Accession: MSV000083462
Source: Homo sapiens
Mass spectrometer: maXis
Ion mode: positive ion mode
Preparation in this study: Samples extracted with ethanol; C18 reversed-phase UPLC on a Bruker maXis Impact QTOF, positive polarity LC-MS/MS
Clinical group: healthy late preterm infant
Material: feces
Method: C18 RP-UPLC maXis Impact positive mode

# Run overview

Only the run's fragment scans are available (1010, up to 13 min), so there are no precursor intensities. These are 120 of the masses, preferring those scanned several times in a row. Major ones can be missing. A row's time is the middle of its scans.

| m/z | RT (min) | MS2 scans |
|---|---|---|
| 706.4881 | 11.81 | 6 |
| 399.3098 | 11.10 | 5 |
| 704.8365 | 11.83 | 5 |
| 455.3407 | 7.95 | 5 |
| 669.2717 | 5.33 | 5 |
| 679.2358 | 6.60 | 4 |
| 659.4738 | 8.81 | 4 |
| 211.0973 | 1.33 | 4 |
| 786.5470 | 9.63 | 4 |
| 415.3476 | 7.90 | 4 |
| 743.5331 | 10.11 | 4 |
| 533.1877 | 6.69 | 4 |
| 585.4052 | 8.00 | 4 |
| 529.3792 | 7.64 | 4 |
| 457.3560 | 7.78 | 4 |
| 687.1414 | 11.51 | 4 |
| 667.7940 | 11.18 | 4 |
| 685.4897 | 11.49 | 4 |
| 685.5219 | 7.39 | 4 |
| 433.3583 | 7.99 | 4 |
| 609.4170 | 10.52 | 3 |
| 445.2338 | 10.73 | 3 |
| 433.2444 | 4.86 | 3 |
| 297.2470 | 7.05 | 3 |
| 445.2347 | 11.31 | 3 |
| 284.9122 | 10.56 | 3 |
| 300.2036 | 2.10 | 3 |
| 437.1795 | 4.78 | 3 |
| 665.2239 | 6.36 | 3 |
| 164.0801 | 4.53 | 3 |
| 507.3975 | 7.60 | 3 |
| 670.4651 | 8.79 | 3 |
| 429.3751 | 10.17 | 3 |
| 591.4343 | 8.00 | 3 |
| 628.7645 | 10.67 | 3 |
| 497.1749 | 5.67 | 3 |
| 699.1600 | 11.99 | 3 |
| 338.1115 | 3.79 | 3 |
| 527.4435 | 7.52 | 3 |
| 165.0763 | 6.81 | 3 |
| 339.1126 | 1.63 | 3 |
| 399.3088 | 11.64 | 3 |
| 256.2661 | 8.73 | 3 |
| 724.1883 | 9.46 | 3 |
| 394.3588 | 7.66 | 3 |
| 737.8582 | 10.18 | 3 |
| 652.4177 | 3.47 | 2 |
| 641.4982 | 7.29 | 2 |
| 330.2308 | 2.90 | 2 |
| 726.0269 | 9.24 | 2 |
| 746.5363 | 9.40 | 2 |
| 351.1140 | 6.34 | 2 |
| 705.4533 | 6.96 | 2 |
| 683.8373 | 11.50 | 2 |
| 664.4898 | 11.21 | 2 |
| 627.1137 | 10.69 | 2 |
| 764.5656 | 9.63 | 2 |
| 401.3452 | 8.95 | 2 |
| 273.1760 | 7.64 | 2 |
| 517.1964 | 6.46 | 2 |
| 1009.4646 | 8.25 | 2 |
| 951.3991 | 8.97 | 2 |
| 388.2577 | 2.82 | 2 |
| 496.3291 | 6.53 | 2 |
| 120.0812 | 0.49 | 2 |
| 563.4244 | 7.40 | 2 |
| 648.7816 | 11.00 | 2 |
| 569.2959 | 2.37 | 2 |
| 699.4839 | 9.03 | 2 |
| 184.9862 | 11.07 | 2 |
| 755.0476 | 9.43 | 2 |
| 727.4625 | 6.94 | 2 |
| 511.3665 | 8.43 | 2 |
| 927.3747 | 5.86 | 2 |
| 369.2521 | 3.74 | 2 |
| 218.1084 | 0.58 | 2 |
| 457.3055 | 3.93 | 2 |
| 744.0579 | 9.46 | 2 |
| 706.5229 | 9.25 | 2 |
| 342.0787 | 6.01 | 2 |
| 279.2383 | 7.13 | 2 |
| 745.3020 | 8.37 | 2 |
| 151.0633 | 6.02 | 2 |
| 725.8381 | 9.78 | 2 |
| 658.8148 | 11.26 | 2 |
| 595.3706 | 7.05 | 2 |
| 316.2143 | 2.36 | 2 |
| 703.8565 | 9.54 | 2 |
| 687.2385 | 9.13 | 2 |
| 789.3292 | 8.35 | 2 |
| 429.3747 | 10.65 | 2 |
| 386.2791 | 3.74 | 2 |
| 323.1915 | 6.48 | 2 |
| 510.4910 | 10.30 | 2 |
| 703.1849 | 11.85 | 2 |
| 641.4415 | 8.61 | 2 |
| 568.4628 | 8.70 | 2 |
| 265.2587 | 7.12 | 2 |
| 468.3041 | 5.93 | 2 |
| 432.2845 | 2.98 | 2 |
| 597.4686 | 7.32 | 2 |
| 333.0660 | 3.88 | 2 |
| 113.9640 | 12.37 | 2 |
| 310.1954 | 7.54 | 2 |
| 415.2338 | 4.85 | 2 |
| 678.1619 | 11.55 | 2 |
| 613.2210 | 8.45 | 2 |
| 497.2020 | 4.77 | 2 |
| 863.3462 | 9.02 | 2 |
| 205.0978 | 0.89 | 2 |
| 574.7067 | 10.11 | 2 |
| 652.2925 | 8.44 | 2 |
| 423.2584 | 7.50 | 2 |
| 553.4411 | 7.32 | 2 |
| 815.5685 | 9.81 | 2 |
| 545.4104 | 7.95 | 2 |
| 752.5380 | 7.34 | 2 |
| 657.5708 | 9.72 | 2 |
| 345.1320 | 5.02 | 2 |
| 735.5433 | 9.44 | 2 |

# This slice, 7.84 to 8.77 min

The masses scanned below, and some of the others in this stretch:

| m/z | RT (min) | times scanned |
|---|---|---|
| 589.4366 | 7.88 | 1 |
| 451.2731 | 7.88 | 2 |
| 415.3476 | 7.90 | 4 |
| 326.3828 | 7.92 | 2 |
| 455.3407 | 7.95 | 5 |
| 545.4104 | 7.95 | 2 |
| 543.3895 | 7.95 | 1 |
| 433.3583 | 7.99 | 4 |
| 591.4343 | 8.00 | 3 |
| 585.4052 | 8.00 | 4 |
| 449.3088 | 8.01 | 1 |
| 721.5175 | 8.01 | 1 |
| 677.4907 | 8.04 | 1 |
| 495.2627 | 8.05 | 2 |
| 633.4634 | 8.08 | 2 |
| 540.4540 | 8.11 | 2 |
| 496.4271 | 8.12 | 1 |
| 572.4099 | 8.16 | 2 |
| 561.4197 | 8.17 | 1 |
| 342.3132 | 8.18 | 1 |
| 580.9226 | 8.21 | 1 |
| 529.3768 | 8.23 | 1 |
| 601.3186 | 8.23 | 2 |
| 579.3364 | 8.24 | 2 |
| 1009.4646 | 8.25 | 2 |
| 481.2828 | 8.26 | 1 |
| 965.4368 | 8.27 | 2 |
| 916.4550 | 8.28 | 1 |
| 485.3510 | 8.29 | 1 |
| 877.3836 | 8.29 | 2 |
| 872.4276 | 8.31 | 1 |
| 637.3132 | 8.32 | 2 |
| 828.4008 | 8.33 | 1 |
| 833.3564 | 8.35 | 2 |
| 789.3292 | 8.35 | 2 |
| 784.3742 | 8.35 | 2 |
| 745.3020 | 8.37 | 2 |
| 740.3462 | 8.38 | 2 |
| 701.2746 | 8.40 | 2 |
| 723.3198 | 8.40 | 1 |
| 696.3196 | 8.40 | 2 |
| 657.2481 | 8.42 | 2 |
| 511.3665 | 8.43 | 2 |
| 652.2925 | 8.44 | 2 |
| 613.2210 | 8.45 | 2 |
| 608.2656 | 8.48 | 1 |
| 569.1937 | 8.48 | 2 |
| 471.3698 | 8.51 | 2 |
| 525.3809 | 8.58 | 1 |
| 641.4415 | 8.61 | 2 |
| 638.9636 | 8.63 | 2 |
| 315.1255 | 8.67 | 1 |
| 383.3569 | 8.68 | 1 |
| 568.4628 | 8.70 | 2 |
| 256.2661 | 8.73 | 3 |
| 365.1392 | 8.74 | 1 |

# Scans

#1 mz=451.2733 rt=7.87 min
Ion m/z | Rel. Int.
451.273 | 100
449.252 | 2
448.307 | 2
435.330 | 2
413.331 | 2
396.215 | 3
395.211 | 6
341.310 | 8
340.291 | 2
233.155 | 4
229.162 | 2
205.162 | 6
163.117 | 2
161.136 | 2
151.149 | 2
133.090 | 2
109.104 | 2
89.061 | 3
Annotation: Ion formula probably C23H40NaO7+. Another ion of the same compound would help confirm this.

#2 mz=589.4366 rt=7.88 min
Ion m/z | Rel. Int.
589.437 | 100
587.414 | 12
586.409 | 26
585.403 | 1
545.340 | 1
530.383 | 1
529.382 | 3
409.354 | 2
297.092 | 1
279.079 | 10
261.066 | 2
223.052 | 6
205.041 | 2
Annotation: Ion formula probably C30H62NaO9+. Another ion of the same compound would help confirm this.

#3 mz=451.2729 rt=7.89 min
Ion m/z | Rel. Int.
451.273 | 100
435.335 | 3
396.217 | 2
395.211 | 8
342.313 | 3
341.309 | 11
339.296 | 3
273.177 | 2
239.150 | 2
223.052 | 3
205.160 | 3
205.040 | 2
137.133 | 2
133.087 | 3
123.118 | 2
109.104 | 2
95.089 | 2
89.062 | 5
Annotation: Ion formula probably C23H40NaO7+. Another ion of the same compound would help confirm this.

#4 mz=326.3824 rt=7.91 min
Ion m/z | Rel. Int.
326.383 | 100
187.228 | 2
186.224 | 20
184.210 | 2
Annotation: [M]+ of C22H48N; a weak lead is Didecyl-dimethylammonium, CCCCCCCCCC[N+](C)(C)CCCCCCCCCC or something close to it. A better scan would help confirm this.
Fragment ions: 186.224 = C12H28N+; 326.383 = precursor

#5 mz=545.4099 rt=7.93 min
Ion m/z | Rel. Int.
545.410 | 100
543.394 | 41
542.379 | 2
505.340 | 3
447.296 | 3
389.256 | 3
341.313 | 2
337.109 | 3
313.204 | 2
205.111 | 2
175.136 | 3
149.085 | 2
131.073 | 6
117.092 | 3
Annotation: Ion formula probably C28H58NaO8+. Another ion of the same compound would help confirm this.

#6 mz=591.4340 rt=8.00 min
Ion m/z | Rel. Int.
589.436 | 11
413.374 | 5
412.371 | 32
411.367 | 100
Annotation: Ion formula probably C35H59O7+. A better scan would help confirm this.
Fragment ions: 411.367 = C29H47O+
Possible structures for C35H58O7 [M+H]+ (probability): 0.18 CCC(CCC(C)C1CCC2C3C(=O)C=C4CC(OC5OC(CO)C(O)C(O)C5O)CCC4(C)C3CCC12C)C(C)C; 0.82 none of these

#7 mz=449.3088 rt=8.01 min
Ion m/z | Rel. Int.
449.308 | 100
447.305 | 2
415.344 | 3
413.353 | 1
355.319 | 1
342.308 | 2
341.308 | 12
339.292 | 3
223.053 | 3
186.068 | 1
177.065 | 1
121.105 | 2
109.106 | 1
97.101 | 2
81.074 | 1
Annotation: Ion formula probably C28H42NaO3+. Another ion of the same compound would help confirm this.

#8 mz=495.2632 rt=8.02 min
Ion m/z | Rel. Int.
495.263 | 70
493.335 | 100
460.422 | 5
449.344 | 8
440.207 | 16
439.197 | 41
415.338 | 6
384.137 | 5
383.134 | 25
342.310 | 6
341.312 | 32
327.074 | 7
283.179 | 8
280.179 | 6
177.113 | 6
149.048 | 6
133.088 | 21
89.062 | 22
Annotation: Ion formula probably C30H40O4P+. A better scan would help confirm this. Much of the strong signal is not assigned to this ion.

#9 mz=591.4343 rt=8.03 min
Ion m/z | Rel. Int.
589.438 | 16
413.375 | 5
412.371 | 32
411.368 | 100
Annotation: Likely formula C35H58O7 ([M+H]+, ion C35H59O7+). A better scan would help confirm this.
Fragment ions: 411.368 = C29H47O+
Possible structures for C35H58O7 [M+H]+ (probability): 0.34 CCC(CCC(C)C1CCC2C3C(=O)C=C4CC(OC5OC(CO)C(O)C(O)C5O)CCC4(C)C3CCC12C)C(C)C; 0.66 none of these

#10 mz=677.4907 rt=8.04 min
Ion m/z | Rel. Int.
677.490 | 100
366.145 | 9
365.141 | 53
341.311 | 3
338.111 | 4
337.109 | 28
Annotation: Ion formula probably C34H70NaO11+. Another ion of the same compound would help confirm this.

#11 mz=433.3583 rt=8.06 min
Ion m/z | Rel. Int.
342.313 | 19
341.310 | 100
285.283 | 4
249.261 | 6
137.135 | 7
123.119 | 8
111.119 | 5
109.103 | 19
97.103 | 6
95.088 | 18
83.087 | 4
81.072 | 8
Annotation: Ion formula probably C24H49O6+. A better scan would help confirm this.
Fragment ions: 83.087 = C6H11+; 95.088 = C7H11+; 97.103 = C7H13+; 109.103 = C8H13+; 111.119 = C8H15+; 123.119 = C9H15+; 137.135 = C10H17+; 285.283 = C18H37O2+; 341.310 = C21H41O3+ (loss of C3H8O3)
Possible structures for C24H48O6 [M+H]+ (probability): 0.35 3-(2,3-Dihydroxypropoxy)-2-hydroxypropyl stearate, CCCCCCCCCCCCCCCCCC(=O)OCC(O)COCC(O)CO; 0.06 [2-(2,3-dihydroxypropoxy)-3-hydroxypropyl] octadecanoate, CCCCCCCCCCCCCCCCCC(=O)OCC(CO)OCC(O)CO; 0.59 none of these

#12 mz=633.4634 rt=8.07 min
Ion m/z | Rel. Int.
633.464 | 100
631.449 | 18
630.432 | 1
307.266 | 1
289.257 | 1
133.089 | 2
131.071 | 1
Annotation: Ion formula probably C32H66NaO10+. Another ion of the same compound would help confirm this.

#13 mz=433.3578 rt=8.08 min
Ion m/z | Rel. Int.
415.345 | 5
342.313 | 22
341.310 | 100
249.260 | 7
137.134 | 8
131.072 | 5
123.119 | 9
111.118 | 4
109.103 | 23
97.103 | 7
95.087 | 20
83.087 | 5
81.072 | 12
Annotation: Ion formula probably C24H49O6+. A better scan would help confirm this.
Fragment ions: 81.072 = C6H9+; 83.087 = C6H11+; 95.087 = C7H11+; 97.103 = C7H13+; 109.103 = C8H13+; 111.118 = C8H15+; 123.119 = C9H15+; 131.072 = C6H11O3+; 137.134 = C10H17+; 341.310 = C21H41O3+ (loss of C3H8O3); 415.345 = C24H47O5+ (loss of H2O)
Possible structures for C24H48O6 [M+H]+ (probability): 0.30 3-(2,3-Dihydroxypropoxy)-2-hydroxypropyl stearate, CCCCCCCCCCCCCCCCCC(=O)OCC(O)COCC(O)CO; 0.05 [2-(2,3-dihydroxypropoxy)-3-hydroxypropyl] octadecanoate, CCCCCCCCCCCCCCCCCC(=O)OCC(CO)OCC(O)CO; 0.65 none of these

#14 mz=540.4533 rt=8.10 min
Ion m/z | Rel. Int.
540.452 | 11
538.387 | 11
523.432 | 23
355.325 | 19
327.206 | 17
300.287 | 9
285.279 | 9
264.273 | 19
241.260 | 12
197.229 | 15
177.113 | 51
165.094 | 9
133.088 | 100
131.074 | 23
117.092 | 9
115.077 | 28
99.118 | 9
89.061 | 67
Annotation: The ion is C28H62NO8+. Likely class: Organooxygen compounds. A better scan would help confirm this.
Fragment ions: 99.118 = C7H15+; 115.077 = C6H11O2+; 117.092 = C6H13O2+; 165.094 = C10H13O2+; 197.229 = C14H29+; 264.273 = C18H34N+; 285.279 = C18H37O2+; 327.206 = C14H31O8+; 540.452 = precursor

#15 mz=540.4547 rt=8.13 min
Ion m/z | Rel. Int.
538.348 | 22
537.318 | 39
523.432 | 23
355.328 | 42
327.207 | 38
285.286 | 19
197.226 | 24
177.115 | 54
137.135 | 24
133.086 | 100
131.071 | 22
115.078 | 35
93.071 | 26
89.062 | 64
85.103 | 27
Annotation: [M+NH4]+ of C28H58O8; a weak lead is CCCCCCCCCCCCCCOCCOCCOCCOCCOCCOCCOCCO or something close to it. Likely class: Organooxygen compounds. A better scan would help confirm this.
Fragment ions: 85.103 = C6H13+; 93.071 = C7H9+; 131.071 = C6H11O3+; 197.226 = C14H29+; 327.207 = C14H31O8+

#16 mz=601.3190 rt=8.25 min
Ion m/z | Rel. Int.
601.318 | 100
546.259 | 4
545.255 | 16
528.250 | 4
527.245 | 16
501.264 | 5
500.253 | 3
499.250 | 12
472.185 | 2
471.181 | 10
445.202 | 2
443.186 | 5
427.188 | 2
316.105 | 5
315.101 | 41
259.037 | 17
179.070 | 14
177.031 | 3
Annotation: Likely formula C28H51O10P ([M+Na]+, ion C28H51NaO10P+). A better scan would help confirm this.
Fragment ions: 427.188 = C19H33NaO7P+; 471.181 = C20H33NaO9P+; 527.245 = C24H41NaO9P+ (loss of C4H10O); 545.255 = C24H43NaO10P+ (loss of C4H8); 601.318 = precursor

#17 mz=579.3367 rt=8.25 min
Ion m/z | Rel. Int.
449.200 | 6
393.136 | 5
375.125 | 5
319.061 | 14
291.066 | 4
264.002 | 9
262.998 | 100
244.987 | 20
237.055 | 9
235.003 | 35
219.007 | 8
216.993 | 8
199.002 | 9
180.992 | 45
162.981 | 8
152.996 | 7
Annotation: Appears at about the same time as scan 16, and together they fit one molecule, C28H51O10P, as [M+Na]+ there and [M+H]+ here. So this ion is probably C28H52O10P+.

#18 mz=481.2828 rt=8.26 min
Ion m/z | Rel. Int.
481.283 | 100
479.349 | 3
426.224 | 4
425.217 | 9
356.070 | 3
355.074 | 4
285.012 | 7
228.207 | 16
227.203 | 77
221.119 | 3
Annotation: Ion formula probably C32H37N2O2+. A better scan would help confirm this.
Fragment ions: 227.203 = C14H27O2+; 481.283 = precursor
Possible structures for C32H36N2O2 [M+H]+ (probability): 0.06 4-[4-(4-butoxyanilino)phenyl]-N-(4-butoxyphenyl)aniline, CCCCOc1ccc(Nc2ccc(-c3ccc(Nc4ccc(OCCCC)cc4)cc3)cc2)cc1; 0.05 CCCCn1c2cc3c(=O)c4c(C)cc(C)cc4n(CCCC)c3cc2c(=O)c2c(C)cc(C)cc21; 0.03 2,5,9-tributyl-12H-quinolino[2,3-b]acridine-7,14-dione, CCCCc1ccc2[nH]c3cc4c(=O)c5cc(CCCC)ccc5n(CCCC)c4cc3c(=O)c2c1; 0.86 none of these

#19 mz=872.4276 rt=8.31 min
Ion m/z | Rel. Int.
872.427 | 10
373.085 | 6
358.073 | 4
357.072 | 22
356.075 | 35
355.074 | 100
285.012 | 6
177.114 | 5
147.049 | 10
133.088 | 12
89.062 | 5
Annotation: Reads as siloxane background ion. A better scan would help confirm this.

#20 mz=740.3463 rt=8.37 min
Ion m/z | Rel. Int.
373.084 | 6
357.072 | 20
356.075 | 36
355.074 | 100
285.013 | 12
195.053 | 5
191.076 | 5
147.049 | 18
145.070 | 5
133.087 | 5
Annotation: Reads as siloxane background ion. A better scan would help confirm this.

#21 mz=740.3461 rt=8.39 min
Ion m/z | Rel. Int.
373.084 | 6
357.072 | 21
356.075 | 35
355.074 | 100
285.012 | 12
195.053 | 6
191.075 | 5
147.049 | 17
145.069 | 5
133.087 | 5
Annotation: Reads as siloxane background ion. A better scan would help confirm this.

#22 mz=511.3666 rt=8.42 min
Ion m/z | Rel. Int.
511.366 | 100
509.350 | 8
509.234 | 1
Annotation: Ion formula probably C29H51O7+. Another ion of the same compound would help confirm this.

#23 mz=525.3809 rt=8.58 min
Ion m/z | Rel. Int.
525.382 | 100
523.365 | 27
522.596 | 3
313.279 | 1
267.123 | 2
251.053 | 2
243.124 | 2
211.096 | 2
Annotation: Ion formula probably C28H54NaO7+. A better scan would help confirm this.

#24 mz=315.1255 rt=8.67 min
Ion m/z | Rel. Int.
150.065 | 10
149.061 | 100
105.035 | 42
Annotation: Likely Diethylene glycol dibenzoate, O=C(OCCOCCOC(=O)c1ccccc1)c1ccccc1 or a close isomer (C18H18O5, [M+H]+).
Fragment ions: 105.035 = C7H5O+; 149.061 = C9H9O2+
Possible structures for C18H18O5 [M+H]+ (probability): 0.45 Diethylene glycol dibenzoate, O=C(OCCOCCOC(=O)c1ccccc1)c1ccccc1; 0.55 none of these

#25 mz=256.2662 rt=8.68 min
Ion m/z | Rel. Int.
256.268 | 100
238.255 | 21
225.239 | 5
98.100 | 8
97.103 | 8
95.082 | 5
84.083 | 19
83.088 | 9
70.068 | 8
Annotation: Likely formula C16H33NO ([M+H]+, ion C16H34NO+). A better scan would help confirm this.
Fragment ions: 84.083 = C5H10N+; 97.103 = C7H13+; 238.255 = C16H32N+ (loss of H2O); 256.268 = precursor

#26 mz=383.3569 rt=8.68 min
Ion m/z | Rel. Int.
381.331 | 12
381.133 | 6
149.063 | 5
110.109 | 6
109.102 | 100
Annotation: Likely formula C24H46O3 ([M+H]+, ion C24H47O3+).
Fragment ions: 109.102 = C8H13+

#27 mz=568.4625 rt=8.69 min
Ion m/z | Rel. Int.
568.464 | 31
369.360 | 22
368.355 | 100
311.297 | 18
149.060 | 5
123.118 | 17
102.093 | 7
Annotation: Likely formula C33H61NO6 ([M+H]+, ion C33H62NO6+).
Fragment ions: 102.093 = C5H12NO+; 123.118 = C9H15+; 149.060 = C9H9O2+; 311.297 = C20H39O2+; 368.355 = C23H46NO2+; 568.464 = precursor
Possible structures for C33H61NO6 [M+H]+ (probability): 0.22 CCCCCCCCCCCCCCCCCC(=O)OCCN1C(C)(C)CC(OC(=O)CCC(=O)O)CC1(C)C (in silico); 0.78 none of these

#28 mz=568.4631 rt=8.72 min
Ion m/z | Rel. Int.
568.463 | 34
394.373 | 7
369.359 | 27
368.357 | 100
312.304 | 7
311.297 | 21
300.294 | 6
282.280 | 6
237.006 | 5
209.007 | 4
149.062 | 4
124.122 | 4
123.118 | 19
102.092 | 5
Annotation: Likely formula C33H61NO6 ([M+H]+, ion C33H62NO6+).
Fragment ions: 102.092 = C5H12NO+; 123.118 = C9H15+; 149.062 = C9H9O2+; 282.280 = C18H36NO+; 300.294 = C18H38NO2+; 311.297 = C20H39O2+; 368.357 = C23H46NO2+; 394.373 = C25H48NO2+; 568.463 = precursor
Possible structures for C33H61NO6 [M+H]+ (probability): 0.22 CCCCCCCCCCCCCCCCCC(=O)OCCN1C(C)(C)CC(OC(=O)CCC(=O)O)CC1(C)C (in silico); 0.78 none of these

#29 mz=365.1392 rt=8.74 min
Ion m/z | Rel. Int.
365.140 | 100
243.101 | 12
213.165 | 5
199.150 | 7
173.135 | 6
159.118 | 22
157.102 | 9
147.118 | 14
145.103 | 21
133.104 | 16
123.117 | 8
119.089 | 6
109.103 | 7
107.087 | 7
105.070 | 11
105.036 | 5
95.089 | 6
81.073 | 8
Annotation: Ion formula probably C22H21O5+.
Fragment ions: 105.036 = C7H5O+; 105.070 = C8H9+; 107.087 = C8H11+; 109.103 = C8H13+; 133.104 = C10H13+; 145.103 = C11H13+; 147.118 = C11H15+; 157.102 = C12H13+; 159.118 = C12H15+; 243.101 = C15H15O3+; 365.140 = precursor

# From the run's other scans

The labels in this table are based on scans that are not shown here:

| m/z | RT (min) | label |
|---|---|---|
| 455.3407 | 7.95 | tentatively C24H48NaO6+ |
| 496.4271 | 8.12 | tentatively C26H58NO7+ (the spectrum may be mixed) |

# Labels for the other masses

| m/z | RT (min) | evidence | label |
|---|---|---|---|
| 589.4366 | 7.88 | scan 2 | tentatively C30H62NaO9+, in a PEG-type series, so probably a contaminant |
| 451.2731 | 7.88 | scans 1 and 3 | tentatively C23H40NaO7+ |
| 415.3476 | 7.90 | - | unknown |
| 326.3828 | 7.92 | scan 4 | tentatively Didecyl-dimethylammonium or an isomer, C22H48N [M]+, usually a lab contaminant |
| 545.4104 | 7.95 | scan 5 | tentatively C28H58NaO8+, in a PEG-type series, so probably a contaminant |
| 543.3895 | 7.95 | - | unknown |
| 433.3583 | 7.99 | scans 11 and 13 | tentatively C24H49O6+ |
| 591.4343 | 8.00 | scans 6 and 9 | probably C35H58O7 [M+H]+ |
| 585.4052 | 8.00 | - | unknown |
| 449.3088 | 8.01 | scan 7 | tentatively C28H42NaO3+ |
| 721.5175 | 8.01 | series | likely a PEG-type polymer or detergent, one of a series 44.026 Da apart in neutral mass |
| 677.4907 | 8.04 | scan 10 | tentatively C34H70NaO11+, in a PEG-type series, so probably a contaminant |
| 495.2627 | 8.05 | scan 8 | tentatively C30H40O4P+ (the spectrum may be mixed) |
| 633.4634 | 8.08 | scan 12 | tentatively C32H66NaO10+, in a PEG-type series, so probably a contaminant |
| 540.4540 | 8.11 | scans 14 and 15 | tentatively CCCCCCCCCCCCCCOCCOCCOCCOCCOCCOCCOCCO or an isomer, C28H58O8 [M+NH4]+, usually a lab contaminant |
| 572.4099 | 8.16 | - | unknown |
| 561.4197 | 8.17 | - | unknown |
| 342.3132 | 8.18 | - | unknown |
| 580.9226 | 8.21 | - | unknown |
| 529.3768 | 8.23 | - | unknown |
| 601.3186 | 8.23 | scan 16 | probably C28H51O10P [M+Na]+ |
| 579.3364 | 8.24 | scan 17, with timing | probably [M+H]+ of the molecule that gives 601.3186 (C28H51O10P) |
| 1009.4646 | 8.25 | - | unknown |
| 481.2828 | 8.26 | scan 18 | tentatively C32H37N2O2+ |
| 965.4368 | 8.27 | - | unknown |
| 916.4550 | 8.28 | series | likely a PEG-type polymer or detergent, one of a series 44.026 Da apart in neutral mass |
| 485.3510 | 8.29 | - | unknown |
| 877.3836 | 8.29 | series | likely a PEG-type polymer or detergent, one of a series 44.026 Da apart in neutral mass |
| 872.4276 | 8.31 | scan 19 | probably a siloxane background ion, in a PEG-type series, so probably a contaminant |
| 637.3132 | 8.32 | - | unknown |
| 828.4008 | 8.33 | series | likely a PEG-type polymer or detergent, one of a series 44.026 Da apart in neutral mass |
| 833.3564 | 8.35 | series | likely a PEG-type polymer or detergent, one of a series 44.026 Da apart in neutral mass |
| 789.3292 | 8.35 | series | likely a PEG-type polymer or detergent, one of a series 44.026 Da apart in neutral mass |
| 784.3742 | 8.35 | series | likely a PEG-type polymer or detergent, one of a series 44.026 Da apart in neutral mass |
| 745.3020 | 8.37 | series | likely a PEG-type polymer or detergent, one of a series 44.026 Da apart in neutral mass |
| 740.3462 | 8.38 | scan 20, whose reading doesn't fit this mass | likely a PEG-type polymer or detergent, one of a series 44.026 Da apart in neutral mass |
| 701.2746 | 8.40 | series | likely a PEG-type polymer or detergent, one of a series 44.026 Da apart in neutral mass |
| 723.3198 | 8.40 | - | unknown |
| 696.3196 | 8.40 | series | likely a PEG-type polymer or detergent, one of a series 44.026 Da apart in neutral mass |
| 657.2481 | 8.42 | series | likely a PEG-type polymer or detergent, one of a series 44.026 Da apart in neutral mass |
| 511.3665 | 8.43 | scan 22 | tentatively C29H51O7+ |
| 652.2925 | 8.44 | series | likely a PEG-type polymer or detergent, one of a series 44.026 Da apart in neutral mass |
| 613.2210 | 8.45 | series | likely a PEG-type polymer or detergent, one of a series 44.026 Da apart in neutral mass |
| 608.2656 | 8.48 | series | likely a PEG-type polymer or detergent, one of a series 44.026 Da apart in neutral mass |
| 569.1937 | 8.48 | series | likely a PEG-type polymer or detergent, one of a series 44.026 Da apart in neutral mass |
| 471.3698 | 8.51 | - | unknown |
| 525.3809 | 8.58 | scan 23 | tentatively C28H54NaO7+ |
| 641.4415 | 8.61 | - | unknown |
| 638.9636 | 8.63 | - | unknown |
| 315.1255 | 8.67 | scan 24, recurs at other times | likely Diethylene glycol dibenzoate or an isomer, C18H18O5 [M+H]+, usually a lab contaminant (perhaps background, or a peak's tail) |
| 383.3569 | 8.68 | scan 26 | probably C24H46O3 [M+H]+ |
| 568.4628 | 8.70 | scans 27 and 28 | probably C33H61NO6 [M+H]+ |
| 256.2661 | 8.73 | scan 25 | probably C16H33NO [M+H]+ |
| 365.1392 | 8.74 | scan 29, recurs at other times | tentatively C22H21O5+ (perhaps background, or a peak's tail) |

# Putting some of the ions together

- At 8.23 min, 2 masses probably come from one molecule, C28H51O10P: 601.3186 [M+Na]+ and 579.3364 [M+H]+.